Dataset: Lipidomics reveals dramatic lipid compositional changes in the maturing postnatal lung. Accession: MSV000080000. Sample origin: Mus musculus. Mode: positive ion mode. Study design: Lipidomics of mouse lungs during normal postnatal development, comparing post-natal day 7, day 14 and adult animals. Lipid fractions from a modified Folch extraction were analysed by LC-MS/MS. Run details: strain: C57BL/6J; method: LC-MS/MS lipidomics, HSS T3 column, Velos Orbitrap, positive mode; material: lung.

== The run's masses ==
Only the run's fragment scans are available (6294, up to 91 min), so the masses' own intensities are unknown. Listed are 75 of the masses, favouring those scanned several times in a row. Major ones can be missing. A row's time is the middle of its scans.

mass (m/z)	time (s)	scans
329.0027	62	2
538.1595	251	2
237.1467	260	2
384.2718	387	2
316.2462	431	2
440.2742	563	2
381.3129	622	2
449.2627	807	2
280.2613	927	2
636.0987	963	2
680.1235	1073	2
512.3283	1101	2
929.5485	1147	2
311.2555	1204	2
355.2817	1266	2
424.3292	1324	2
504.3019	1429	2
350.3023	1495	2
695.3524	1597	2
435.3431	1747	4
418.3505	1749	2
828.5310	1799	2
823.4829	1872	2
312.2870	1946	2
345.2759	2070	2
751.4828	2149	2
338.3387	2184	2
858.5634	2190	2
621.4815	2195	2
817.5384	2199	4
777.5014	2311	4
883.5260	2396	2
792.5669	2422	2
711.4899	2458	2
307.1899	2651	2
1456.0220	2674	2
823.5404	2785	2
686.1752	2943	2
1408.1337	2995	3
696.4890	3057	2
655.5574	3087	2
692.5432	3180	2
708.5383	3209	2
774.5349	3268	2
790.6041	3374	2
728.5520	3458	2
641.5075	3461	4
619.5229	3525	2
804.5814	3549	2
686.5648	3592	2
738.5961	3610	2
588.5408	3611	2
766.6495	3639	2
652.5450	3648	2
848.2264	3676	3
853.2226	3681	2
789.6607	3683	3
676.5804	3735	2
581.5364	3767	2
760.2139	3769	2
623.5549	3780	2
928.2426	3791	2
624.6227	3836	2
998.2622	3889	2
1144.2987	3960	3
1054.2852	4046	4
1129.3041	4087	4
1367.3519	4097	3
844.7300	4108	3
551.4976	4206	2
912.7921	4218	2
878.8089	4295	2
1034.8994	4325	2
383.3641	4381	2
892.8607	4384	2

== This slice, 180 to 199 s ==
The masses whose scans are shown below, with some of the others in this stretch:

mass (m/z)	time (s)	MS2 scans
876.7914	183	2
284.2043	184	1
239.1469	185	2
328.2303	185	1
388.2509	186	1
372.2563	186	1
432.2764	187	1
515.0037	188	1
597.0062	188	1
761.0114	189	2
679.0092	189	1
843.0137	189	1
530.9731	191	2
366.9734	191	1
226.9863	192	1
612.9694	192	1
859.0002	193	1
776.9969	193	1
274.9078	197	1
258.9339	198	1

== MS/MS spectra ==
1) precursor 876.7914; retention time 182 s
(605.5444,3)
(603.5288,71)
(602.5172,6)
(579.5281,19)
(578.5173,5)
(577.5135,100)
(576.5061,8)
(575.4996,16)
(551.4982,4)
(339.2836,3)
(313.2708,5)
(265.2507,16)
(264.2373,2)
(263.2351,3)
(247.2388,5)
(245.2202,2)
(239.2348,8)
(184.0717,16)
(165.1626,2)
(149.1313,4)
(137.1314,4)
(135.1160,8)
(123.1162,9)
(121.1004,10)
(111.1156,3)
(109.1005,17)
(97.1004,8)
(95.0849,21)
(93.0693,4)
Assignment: Peaks explained: 603.5288 C39H71O4+, 577.5135 C37H69O4+, 95.0849 C7H11+. Lipid: TG 52:2 (C55H102O6, [M+NH4]+). Sum composition; the individual chains are not resolved.

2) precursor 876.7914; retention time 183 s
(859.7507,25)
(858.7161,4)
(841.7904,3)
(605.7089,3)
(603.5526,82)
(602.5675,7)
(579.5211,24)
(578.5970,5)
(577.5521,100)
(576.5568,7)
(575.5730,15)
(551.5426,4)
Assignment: Ion formula probably C55H106NO6+.

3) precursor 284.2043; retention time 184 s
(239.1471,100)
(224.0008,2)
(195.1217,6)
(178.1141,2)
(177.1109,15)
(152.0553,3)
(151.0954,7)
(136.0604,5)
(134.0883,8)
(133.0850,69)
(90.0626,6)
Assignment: Mass differences fit C2H7N to 239.1471. No confident formula. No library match.

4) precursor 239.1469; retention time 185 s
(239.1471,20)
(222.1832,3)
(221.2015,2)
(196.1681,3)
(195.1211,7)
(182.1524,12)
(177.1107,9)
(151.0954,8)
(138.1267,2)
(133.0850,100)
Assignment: [M+H]+ of C10H22O6: pentaethylene glycol, OCCOCCOCCOCCOCCO.
Candidates for C10H22O6 [M+H]+, with the chance of each: pentaethylene glycol, OCCOCCOCCOCCOCCO 0.91; not listed 0.09

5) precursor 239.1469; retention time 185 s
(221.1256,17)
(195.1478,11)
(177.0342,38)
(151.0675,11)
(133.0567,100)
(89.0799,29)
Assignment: The ion is C10H23O6+. This scan alone may not settle the call. Some main peaks are unassigned, so the spectrum may be mixed.

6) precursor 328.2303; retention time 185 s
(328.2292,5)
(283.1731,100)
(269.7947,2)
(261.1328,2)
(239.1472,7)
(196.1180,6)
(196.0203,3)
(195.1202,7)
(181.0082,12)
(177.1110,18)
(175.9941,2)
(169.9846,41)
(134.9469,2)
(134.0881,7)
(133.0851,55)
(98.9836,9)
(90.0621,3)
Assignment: Mass differences fit C2H7N to 283.1731. No confident formula. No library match.

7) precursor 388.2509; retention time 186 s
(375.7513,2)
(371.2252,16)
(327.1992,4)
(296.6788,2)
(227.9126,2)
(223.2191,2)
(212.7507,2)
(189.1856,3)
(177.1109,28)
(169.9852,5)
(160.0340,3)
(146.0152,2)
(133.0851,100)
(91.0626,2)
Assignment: Mass differences fit NH3 to 371.2252. Assigned ions: 371.2252 C16H35O9+, 177.1109 C8H17O4+, 133.0851 C6H13O3+. [M+NH4]+ of C16H34O9, probably Octaethylene glycol, OCCOCCOCCOCCOCCOCCOCCOCCO.
Candidates for C16H34O9 [M+NH4]+, with the chance of each: Octaethylene glycol, OCCOCCOCCOCCOCCOCCOCCOCCO 0.90; not listed 0.10

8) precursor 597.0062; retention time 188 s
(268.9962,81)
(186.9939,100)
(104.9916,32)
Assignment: Likely salt cluster ion: C14H21O14Na8+.

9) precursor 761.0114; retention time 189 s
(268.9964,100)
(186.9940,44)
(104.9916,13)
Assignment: Likely salt cluster ion: C18H27O18Na10+.

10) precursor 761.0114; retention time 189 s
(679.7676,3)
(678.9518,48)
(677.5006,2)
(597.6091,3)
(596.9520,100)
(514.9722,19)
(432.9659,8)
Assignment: Likely salt cluster ion: C18H27O18Na10+. This scan alone may not settle the call.

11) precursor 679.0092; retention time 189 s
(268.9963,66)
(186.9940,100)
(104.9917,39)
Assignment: Likely salt cluster ion: C16H24O16Na9+.

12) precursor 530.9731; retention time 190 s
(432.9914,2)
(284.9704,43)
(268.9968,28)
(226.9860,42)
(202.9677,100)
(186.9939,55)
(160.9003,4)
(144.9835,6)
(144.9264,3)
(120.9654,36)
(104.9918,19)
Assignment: Likely inorganic or metal-containing ion.

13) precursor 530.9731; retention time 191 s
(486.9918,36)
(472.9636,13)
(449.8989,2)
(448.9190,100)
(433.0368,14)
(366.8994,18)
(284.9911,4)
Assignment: Likely inorganic or metal-containing ion.

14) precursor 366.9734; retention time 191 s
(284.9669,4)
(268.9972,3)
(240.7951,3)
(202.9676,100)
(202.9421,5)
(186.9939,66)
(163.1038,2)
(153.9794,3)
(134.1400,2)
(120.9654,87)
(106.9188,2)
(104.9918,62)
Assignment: Likely salt cluster ion: C6H12O10PNa4+.

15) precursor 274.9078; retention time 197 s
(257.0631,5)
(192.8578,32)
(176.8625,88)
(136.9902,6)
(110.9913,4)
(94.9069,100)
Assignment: Likely inorganic or metal-containing ion.

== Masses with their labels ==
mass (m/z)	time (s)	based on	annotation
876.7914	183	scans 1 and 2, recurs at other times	TG 52:2, C55H102O6 [M+NH4]+ (perhaps background, or a peak's tail)
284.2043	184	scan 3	unknown
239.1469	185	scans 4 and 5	pentaethylene glycol, C10H22O6 [M+H]+, usually a lab contaminant
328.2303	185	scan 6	unknown
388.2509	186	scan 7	likely Octaethylene glycol, C16H34O9 [M+NH4]+, usually a lab contaminant
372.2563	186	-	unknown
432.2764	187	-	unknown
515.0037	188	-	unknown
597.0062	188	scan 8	probably a salt cluster ion
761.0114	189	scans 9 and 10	probably a salt cluster ion
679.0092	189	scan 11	probably a salt cluster ion
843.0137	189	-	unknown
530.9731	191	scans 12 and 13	probably an inorganic or metal-containing ion
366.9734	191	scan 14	probably a salt cluster ion
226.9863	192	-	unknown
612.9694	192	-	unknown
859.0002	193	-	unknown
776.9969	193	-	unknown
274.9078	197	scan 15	probably an inorganic or metal-containing ion
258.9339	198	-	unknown